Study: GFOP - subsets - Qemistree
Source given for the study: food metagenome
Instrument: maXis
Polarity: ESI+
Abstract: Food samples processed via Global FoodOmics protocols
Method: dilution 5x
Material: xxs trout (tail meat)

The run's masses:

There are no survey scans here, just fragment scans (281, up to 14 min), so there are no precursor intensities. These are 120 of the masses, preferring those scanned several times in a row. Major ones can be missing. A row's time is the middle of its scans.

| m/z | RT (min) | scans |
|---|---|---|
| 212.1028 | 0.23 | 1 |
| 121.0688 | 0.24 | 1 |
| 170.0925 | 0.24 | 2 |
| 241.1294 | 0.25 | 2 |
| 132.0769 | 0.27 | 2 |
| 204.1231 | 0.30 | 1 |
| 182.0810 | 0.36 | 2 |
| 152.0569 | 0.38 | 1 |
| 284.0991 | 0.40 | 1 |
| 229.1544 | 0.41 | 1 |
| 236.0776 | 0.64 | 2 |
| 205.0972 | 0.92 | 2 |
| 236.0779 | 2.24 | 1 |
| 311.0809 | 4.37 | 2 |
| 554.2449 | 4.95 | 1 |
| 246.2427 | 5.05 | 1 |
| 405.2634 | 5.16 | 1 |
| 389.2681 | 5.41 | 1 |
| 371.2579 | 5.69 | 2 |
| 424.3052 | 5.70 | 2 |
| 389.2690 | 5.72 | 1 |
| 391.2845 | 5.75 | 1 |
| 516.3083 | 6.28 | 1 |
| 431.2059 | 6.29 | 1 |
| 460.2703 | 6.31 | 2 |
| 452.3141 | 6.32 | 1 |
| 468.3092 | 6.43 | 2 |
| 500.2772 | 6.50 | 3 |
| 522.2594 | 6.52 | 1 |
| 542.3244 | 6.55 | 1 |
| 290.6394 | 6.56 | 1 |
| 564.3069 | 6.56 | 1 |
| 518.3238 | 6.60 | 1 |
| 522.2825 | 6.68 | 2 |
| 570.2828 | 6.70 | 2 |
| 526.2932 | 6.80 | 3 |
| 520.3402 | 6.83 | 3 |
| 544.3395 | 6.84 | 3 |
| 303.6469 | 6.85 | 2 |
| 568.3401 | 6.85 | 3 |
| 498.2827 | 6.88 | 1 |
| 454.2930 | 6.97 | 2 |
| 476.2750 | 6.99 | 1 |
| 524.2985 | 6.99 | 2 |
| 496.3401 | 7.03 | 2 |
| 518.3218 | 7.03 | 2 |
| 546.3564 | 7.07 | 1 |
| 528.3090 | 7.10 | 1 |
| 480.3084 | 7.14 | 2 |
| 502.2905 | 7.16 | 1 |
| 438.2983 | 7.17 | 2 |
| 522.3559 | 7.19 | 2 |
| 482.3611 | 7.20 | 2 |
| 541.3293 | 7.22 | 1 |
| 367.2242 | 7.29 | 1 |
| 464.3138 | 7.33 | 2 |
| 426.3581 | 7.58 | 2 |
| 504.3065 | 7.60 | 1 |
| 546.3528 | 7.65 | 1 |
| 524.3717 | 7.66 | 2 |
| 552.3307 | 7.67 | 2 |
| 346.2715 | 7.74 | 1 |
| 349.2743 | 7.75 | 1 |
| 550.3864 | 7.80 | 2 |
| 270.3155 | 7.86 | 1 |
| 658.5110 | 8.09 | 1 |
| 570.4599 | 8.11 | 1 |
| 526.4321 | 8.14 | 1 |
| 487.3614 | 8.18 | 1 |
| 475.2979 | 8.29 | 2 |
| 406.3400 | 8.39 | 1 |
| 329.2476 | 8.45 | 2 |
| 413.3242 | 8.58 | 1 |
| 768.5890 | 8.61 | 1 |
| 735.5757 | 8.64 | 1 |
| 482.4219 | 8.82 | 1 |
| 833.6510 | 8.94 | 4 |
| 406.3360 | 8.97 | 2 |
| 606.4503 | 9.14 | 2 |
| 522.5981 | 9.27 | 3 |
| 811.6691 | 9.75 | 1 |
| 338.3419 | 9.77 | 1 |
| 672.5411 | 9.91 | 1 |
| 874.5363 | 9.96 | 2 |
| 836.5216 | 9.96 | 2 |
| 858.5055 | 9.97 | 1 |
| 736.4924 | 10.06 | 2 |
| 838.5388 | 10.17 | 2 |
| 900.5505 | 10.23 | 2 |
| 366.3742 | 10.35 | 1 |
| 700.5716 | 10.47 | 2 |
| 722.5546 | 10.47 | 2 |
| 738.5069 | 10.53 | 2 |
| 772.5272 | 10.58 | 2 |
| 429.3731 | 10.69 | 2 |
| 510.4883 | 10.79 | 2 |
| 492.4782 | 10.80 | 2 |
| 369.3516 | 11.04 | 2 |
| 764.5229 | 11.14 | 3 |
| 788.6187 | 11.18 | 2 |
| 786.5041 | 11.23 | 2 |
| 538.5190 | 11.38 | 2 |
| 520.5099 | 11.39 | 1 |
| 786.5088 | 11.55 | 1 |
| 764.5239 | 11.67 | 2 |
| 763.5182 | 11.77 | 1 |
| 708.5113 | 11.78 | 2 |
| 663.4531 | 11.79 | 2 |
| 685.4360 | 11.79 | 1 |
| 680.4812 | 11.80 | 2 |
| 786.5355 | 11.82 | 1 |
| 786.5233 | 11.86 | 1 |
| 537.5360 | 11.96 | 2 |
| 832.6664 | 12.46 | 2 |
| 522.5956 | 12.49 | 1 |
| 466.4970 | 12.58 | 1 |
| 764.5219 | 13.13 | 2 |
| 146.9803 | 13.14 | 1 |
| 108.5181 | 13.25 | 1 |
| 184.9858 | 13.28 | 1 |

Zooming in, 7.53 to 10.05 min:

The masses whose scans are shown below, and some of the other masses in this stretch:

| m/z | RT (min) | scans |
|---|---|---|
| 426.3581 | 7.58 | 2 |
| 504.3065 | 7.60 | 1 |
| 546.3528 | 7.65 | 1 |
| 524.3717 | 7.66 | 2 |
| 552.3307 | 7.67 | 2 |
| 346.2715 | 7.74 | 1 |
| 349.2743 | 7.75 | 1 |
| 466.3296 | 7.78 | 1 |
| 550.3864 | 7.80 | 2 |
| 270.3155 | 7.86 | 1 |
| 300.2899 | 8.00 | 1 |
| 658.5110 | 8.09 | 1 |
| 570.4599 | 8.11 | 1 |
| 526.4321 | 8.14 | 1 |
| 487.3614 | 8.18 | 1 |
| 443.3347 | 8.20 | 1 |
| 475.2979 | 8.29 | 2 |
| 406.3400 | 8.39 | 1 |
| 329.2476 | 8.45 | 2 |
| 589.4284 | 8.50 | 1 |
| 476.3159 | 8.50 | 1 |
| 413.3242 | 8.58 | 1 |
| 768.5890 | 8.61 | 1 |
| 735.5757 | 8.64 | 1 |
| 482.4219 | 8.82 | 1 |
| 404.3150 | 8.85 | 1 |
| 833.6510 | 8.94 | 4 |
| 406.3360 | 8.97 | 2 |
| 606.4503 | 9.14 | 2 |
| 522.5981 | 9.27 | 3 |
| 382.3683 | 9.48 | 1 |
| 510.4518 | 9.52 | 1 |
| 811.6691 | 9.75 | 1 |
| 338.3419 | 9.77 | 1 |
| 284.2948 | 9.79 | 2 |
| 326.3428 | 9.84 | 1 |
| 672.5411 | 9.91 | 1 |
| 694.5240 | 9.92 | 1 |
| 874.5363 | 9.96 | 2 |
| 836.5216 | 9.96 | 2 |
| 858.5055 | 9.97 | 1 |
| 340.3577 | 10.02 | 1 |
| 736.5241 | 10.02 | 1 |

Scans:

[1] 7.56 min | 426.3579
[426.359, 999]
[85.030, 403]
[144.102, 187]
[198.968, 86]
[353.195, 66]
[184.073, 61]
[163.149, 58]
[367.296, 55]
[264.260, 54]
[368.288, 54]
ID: Ion formula C25H48NO4+; adduct and structure open.

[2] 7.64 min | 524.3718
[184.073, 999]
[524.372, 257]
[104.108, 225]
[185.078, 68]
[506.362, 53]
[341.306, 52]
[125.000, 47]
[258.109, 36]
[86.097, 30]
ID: Lipid: LPC 18:0 (C26H54NO7P, [M+H]+).
Peak formulas, by exact mass:
  524.372 precursor
  506.362 C26H53NO6P+ loss of H2O
  341.306 C21H41O3+
  125.000 C2H6O4P+
  104.108 C5H14NO+

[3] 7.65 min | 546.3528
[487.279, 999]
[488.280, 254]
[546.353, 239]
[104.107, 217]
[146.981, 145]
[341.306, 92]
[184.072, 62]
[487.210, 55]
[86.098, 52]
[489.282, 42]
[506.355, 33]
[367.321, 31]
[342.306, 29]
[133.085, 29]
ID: Comes out with scan 2, and the two masses fit one molecule, C26H54NO7P, as [M+H]+ there and [M+Na]+ here. A weak lead: LPC 18:0, C26H54NO7P, [M+Na]+. (p = 0.54).
Peak formulas, by exact mass:
  546.353 precursor
  487.279 C23H45NaO7P+ loss of C3H9N
  341.306 C21H41O3+
  146.981 C2H5NaO4P+
  104.107 C5H14NO+

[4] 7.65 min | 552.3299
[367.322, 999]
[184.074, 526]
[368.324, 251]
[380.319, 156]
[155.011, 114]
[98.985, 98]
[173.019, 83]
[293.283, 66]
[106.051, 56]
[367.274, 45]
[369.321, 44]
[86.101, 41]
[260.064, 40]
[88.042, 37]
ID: A weak lead: LPS 20:1, C26H50NO9P, [M+H]+. (p = 0.54).
Peak formulas, by exact mass:
  367.322 C23H43O3+
  293.283 C20H37O+
  155.011 C3H8O5P+
  98.985 H4O4P+

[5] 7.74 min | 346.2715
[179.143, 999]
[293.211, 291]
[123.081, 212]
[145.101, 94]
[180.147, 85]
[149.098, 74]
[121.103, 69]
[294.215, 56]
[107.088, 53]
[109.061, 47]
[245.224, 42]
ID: A weak lead: NAE 18:2, C20H37NO2, [M+Na]+. Another ion of the same compound would help confirm this. (p = 0.70).
Peak formulas, by exact mass:
  179.143 C12H19O+
  145.101 C11H13+
  123.081 C8H11O+

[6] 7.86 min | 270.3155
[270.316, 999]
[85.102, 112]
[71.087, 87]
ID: Ion formula C18H40N+; adduct and structure open. (p = 0.98). Class: Organonitrogen compounds. This scan alone may not settle the call.
Peak formulas, by exact mass:
  270.316 precursor
  85.102 C6H13+

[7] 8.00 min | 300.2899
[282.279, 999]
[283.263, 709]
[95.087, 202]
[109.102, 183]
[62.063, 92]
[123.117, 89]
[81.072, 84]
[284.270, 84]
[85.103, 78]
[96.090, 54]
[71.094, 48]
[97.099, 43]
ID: [M+H]+ of C18H37NO2; probably Palmitoylethanolamide, CCCCCCCCCCCCCCCC(=O)NCCO or a near isomer. (p = 0.74).
Peak formulas, by exact mass:
  283.263 C18H35O2+ loss of NH3
  282.279 C18H36NO+ loss of H2O
  123.117 C9H15+
  109.102 C8H13+

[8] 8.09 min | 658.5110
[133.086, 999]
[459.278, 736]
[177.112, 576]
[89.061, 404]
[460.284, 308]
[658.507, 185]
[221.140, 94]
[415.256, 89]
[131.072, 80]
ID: C33H72NO11+; most likely C33H68O11 as [M+NH4]+. No structure assigned. (p = 0.73). Class: Organooxygen compounds. This scan alone may not settle the call.
Chance of each structure for C33H68O11 [M+NH4]+:
  C13-Alcohol-10-ethoxylate, CCCCCCCCCCCCCOCCOCCOCCOCCOCCOCCOCCOCCOCCOCCO: 0.20
  CCCCCCCCCCCC(C)OCCOCCOCCOCCOCCOCCOCCOCCOCCOCCO: 0.18
  CC(C)CCCCCCCCCCOCCOCCOCCOCCOCCOCCOCCOCCOCCOCCO: 0.05
  none of these: 0.57
Peak formulas, by exact mass:
  658.507 precursor
  177.112 C8H17O4+
  133.086 C6H13O3+
  89.061 C4H9O2+

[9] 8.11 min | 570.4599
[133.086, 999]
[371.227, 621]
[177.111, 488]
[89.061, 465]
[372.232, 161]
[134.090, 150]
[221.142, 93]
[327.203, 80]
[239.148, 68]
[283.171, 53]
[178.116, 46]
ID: C29H64NO9+; most likely C29H60O9 as [M+NH4]+. No structure assigned. (p = 0.82). Class: Organooxygen compounds. This scan alone may not settle the call.
Chance of each structure for C29H60O9 [M+NH4]+:
  CCCCCCCCCCCC(C)OCCOCCOCCOCCOCCOCCOCCOCCO: 0.22
  CCCCCCCCCCCCCOCCOCCOCCOCCOCCOCCOCCOCCO: 0.15
  none of these: 0.63
Peak formulas, by exact mass:
  371.227 C16H35O9+
  327.203 C14H31O8+
  177.111 C8H17O4+
  133.086 C6H13O3+
  89.061 C4H9O2+

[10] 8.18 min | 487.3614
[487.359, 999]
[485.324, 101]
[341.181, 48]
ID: Ion formula C25H52NaO7+; adduct and structure open. Another ion of the same compound would help confirm this.

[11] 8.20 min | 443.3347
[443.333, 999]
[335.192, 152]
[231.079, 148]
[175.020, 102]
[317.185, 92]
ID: Tentative composition C23H48NaO6+. Another ion of the same compound would help confirm this.

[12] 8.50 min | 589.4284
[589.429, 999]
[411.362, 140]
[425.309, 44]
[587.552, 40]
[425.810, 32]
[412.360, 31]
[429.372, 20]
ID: Tentatively CCCCCCCCCCCCCCOCCOCCOCCOCCOCCOCCOCCOCCO or a related isomer (C30H62O9, [M+Na]+). (p = 0.54) Class: Organooxygen compounds. Another ion of the same compound would help confirm this.

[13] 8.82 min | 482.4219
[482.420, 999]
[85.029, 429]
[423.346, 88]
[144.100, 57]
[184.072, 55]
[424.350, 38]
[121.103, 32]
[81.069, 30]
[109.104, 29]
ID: A weak lead: CAR 22:1, C29H56NO4, [M]+. This scan alone may not settle the call. (p = 0.64).
Peak formulas, by exact mass:
  482.420 precursor
  423.346 C26H47O4+ loss of C3H9N
  85.029 C4H5O2+
  81.069 C6H9+

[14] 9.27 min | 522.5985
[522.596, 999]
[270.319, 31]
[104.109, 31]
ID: Tentative composition C36H76N+. This scan alone may not settle the call.

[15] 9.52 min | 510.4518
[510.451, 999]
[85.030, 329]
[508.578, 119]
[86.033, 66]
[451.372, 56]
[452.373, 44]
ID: Tentative composition C31H60NO4+.

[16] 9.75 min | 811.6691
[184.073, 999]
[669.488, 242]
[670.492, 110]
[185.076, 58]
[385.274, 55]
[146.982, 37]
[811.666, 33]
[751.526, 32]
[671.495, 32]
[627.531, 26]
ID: C47H92N2O6P+; most likely C47H91N2O6P as [M+H]+. No structure assigned. (p = 0.90). Class: Sphingolipids.
Peak formulas, by exact mass:
  811.666 precursor
  385.274 C25H37O3+

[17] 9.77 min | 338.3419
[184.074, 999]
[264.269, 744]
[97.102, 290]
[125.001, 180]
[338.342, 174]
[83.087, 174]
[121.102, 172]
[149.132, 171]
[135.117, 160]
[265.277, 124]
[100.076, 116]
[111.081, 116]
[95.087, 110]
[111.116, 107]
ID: By mass alone: 135.117 C10H15+, 121.102 C9H13+, 111.116 C8H15+, 111.081 C7H11O+, 100.076 C5H10NO+, 97.102 C7H13+.

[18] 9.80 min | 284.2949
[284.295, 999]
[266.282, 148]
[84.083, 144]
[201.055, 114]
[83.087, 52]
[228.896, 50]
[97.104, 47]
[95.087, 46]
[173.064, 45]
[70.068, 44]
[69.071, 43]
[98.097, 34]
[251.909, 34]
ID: Ion formula C18H38NO+; adduct and structure open. This scan alone may not settle the call.

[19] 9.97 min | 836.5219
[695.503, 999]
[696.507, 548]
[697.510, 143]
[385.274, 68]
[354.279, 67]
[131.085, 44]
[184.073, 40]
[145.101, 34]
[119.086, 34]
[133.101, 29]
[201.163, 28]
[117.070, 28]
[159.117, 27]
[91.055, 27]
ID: Level 3: PE 44:12 | C49H74NO8P | [M+H]+. Sum composition; the individual chains are not resolved.
Peak formulas, by exact mass:
  695.503 C47H67O4+
  385.274 C25H37O3+
  354.279 C24H36NO+
  131.085 C10H11+

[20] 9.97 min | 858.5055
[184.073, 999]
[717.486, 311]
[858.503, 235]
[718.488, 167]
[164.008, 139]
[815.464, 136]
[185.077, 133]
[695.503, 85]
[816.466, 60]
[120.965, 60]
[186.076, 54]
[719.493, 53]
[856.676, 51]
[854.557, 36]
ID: Elutes with scan 19, and together they fit one molecule, C49H74NO8P, as [M+H]+ there and [M+Na]+ here. The ion is then C49H74NNaO8P+.
Peak formulas, by exact mass:
  858.503 precursor
  815.464 C47H69NaO8P+ loss of C2H5N
  717.486 C47H66NaO4+
  164.008 C2H8NNaO4P+

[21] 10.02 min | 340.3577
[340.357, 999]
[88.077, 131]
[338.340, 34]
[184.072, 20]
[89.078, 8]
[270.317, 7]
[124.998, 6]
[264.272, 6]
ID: Ion formula C22H46NO+; adduct and structure open. This scan alone may not settle the call. (p = 0.97).
Chance of each structure for C22H45NO [M+H]+:
  Docosanamide, CCCCCCCCCCCCCCCCCCCCCC(N)=O: 0.10
  4-octadecylmorpholine, CCCCCCCCCCCCCCCCCCN1CCOCC1: 0.04
  none of these: 0.86
Peak formulas, by exact mass:
  340.357 precursor
  270.317 C18H40N+ loss of C4H6O
  88.077 C4H10NO+

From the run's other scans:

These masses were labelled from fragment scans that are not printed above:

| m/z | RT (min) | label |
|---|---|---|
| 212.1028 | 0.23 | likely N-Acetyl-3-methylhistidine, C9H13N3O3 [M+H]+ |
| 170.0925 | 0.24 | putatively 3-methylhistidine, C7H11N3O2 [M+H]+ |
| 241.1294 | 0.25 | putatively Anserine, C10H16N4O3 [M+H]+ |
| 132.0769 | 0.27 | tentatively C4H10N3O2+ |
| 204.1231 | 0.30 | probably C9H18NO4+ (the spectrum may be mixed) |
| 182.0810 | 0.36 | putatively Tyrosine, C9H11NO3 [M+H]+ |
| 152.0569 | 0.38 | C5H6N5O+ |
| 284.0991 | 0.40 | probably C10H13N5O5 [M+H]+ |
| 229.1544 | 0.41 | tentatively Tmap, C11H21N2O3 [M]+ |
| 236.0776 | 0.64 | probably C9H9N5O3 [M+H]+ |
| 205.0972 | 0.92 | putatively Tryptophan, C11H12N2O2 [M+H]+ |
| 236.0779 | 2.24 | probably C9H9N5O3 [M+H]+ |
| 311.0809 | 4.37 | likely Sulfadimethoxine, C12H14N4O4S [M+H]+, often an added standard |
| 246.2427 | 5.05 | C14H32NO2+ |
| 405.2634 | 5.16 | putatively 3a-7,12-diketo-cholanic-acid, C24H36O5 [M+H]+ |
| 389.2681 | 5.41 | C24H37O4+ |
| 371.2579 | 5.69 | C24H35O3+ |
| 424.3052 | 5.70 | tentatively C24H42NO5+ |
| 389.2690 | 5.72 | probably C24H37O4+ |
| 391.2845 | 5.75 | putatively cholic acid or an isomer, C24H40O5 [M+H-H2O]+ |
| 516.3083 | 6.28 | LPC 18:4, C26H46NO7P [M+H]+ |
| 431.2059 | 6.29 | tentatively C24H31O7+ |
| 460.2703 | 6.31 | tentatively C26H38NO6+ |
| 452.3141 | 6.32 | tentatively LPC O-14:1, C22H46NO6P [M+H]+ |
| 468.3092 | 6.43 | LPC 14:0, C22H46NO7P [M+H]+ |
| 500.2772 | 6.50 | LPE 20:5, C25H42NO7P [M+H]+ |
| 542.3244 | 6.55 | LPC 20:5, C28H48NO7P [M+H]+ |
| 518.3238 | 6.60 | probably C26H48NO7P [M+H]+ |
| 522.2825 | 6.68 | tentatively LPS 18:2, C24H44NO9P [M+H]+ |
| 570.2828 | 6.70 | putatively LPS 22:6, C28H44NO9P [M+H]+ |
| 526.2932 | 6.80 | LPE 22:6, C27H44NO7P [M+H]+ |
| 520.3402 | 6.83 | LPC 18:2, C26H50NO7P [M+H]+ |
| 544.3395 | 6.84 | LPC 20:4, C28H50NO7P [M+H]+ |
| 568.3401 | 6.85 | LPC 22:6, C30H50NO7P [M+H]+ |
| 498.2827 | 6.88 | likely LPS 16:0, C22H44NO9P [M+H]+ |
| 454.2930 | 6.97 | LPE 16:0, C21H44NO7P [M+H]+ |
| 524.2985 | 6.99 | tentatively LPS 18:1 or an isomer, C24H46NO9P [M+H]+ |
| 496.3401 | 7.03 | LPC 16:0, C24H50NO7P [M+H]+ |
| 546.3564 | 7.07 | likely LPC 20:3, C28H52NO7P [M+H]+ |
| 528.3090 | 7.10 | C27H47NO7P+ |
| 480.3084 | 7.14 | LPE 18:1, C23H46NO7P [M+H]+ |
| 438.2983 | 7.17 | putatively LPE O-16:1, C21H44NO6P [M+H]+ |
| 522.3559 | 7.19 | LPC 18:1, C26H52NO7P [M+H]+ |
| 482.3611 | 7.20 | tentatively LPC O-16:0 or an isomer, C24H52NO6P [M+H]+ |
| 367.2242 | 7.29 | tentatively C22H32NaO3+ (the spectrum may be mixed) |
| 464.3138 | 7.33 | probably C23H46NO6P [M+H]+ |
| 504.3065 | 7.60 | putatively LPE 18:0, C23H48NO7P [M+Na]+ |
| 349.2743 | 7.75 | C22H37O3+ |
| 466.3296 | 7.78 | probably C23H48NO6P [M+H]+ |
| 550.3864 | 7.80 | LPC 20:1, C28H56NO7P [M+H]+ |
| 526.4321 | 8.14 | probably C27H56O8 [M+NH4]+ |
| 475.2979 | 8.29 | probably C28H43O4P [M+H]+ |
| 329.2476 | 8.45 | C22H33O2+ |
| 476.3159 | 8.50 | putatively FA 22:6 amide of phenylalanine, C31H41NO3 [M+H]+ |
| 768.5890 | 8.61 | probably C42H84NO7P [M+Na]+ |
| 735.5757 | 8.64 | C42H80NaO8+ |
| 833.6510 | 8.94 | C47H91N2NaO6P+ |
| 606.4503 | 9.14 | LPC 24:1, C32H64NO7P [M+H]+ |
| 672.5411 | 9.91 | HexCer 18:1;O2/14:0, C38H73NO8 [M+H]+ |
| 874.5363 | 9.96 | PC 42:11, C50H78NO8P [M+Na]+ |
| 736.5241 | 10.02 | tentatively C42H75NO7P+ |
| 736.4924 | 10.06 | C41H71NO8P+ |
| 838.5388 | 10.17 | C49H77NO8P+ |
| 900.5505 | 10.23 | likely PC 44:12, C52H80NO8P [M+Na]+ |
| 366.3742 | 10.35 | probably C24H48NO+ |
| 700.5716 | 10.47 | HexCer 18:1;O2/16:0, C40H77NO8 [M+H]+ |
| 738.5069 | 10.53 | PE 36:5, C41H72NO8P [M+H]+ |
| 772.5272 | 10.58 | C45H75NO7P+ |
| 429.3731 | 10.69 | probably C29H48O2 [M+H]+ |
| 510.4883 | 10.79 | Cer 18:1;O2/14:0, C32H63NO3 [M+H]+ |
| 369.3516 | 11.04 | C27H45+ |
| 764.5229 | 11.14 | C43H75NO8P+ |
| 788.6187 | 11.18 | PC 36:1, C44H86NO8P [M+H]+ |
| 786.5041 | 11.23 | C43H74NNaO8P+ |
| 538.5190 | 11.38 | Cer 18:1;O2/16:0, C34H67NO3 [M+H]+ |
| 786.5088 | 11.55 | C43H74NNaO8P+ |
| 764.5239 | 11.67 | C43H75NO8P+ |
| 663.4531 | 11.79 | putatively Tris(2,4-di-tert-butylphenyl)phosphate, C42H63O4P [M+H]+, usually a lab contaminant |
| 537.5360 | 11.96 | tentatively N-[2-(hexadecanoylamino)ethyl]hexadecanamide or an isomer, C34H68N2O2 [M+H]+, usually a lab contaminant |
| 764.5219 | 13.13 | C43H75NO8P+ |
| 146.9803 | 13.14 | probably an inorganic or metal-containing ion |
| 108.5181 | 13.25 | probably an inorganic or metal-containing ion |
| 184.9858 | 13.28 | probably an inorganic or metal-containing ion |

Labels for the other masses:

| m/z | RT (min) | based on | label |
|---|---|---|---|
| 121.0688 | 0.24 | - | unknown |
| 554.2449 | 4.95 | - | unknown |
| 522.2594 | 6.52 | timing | probably [M+Na]+ of the molecule that gives 500.2772 (LPE 20:5) |
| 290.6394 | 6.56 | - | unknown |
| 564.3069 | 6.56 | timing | probably [M+Na]+ of the molecule that gives 542.3244 (LPC 20:5) |
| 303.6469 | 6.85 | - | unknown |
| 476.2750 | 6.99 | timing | probably [M+Na]+ of the molecule that gives 454.2930 (LPE 16:0) |
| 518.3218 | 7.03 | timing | probably [M+Na]+ of the molecule that gives 496.3401 (LPC 16:0) |
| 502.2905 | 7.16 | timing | probably [M+Na]+ of the molecule that gives 480.3084 (LPE 18:1) |
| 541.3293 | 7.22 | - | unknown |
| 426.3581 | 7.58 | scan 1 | probably C25H48NO4+ |
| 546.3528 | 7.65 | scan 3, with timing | probably [M+Na]+ of the molecule that gives 524.3717 (LPC 18:0) |
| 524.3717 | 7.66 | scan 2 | LPC 18:0, C26H54NO7P [M+H]+ |
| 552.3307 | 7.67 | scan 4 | tentatively LPS 20:1, C26H50NO9P [M+H]+ |
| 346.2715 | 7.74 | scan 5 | tentatively NAE 18:2, C20H37NO2 [M+Na]+ |
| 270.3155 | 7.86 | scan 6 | probably C18H40N+ |
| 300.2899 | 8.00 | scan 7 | likely Palmitoylethanolamide or an isomer, C18H37NO2 [M+H]+ |
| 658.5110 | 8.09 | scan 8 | probably C33H68O11 [M+NH4]+ |
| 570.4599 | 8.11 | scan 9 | probably C29H60O9 [M+NH4]+ |
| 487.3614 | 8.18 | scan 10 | probably C25H52NaO7+ |
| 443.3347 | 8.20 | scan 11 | tentatively C23H48NaO6+ |
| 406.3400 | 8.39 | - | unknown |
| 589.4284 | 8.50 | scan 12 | tentatively CCCCCCCCCCCCCCOCCOCCOCCOCCOCCOCCOCCOCCO or an isomer, C30H62O9 [M+Na]+, usually a lab contaminant |
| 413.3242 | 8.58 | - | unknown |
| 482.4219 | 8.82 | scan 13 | tentatively CAR 22:1, C29H56NO4 [M]+ |
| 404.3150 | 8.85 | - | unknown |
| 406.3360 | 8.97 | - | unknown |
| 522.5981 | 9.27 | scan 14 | tentatively C36H76N+ |
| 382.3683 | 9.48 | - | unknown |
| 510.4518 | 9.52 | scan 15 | tentatively C31H60NO4+ |
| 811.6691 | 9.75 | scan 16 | probably C47H91N2O6P [M+H]+ |
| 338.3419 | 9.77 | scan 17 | unknown |
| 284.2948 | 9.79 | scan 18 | probably C18H38NO+ |
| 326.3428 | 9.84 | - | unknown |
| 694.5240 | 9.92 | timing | probably [M+Na]+ of the molecule that gives 672.5411 (HexCer 18:1;O2/14:0) |
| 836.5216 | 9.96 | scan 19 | PE 44:12, C49H74NO8P [M+H]+ |
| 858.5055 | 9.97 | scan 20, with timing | probably [M+Na]+ of the molecule that gives 836.5216 (PE 44:12) |
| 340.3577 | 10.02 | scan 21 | probably C22H46NO+ |
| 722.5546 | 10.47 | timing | probably [M+Na]+ of the molecule that gives 700.5716 (HexCer 18:1;O2/16:0) |
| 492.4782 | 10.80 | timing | probably [M+H-H2O]+ of the molecule that gives 510.4883 (Cer 18:1;O2/14:0) |
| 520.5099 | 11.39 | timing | probably [M+H-H2O]+ of the molecule that gives 538.5190 (Cer 18:1;O2/16:0) |
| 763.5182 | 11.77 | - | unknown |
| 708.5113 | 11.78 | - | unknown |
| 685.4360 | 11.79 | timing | probably [M+Na]+ of the molecule that gives 663.4531 (putatively Tris(2,4-di-tert-butylphenyl)phosphate), usually a lab contaminant |
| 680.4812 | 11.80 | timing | probably [M+NH4]+ of the molecule that gives 663.4531 (putatively Tris(2,4-di-tert-butylphenyl)phosphate), usually a lab contaminant |
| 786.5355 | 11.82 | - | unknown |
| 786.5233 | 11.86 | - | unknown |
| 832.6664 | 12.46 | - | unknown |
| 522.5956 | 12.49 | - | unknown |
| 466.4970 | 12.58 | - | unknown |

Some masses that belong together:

- At 6.50 min, 2 masses probably come from one molecule, LPE 20:5 (C25H42NO7P): 500.2772 [M+H]+ and 522.2594 [M+Na]+.
- At 6.55 min, 2 masses probably come from one molecule, LPC 20:5 (C28H48NO7P): 542.3244 [M+H]+ and 564.3069 [M+Na]+.
- At 6.97 min, 2 masses probably come from one molecule, LPE 16:0 (C21H44NO7P): 454.2930 [M+H]+ and 476.2750 [M+Na]+.
- At 7.03 min, 2 masses probably come from one molecule, LPC 16:0 (C24H50NO7P): 496.3401 [M+H]+ and 518.3218 [M+Na]+.
- At 7.14 min, 2 masses probably come from one molecule, LPE 18:1 (C23H46NO7P): 480.3084 [M+H]+ and 502.2905 [M+Na]+.
- At 7.66 min, 2 masses probably come from one molecule, LPC 18:0 (C26H54NO7P): 524.3717 [M+H]+ and 546.3528 [M+Na]+.
- At 9.91 min, 2 masses probably come from one molecule, HexCer 18:1;O2/14:0 (C38H73NO8): 672.5411 [M+H]+ and 694.5240 [M+Na]+.
- At 9.96 min, 2 masses probably come from one molecule, PE 44:12 (C49H74NO8P): 836.5216 [M+H]+ and 858.5055 [M+Na]+.
- At 10.47 min, 2 masses probably come from one molecule, HexCer 18:1;O2/16:0 (C40H77NO8): 700.5716 [M+H]+ and 722.5546 [M+Na]+.
- At 10.79 min, 2 masses probably come from one molecule, Cer 18:1;O2/14:0 (C32H63NO3): 510.4883 [M+H]+ and 492.4782 [M+H-H2O]+.
- At 11.38 min, 2 masses probably come from one molecule, Cer 18:1;O2/16:0 (C34H67NO3): 538.5190 [M+H]+ and 520.5099 [M+H-H2O]+.
- At 11.79 min, 3 masses probably come from one molecule, putatively Tris(2,4-di-tert-butylphenyl)phosphate (C42H63O4P), usually a lab contaminant: 663.4531 [M+H]+, 685.4360 [M+Na]+ and 680.4812 [M+NH4]+.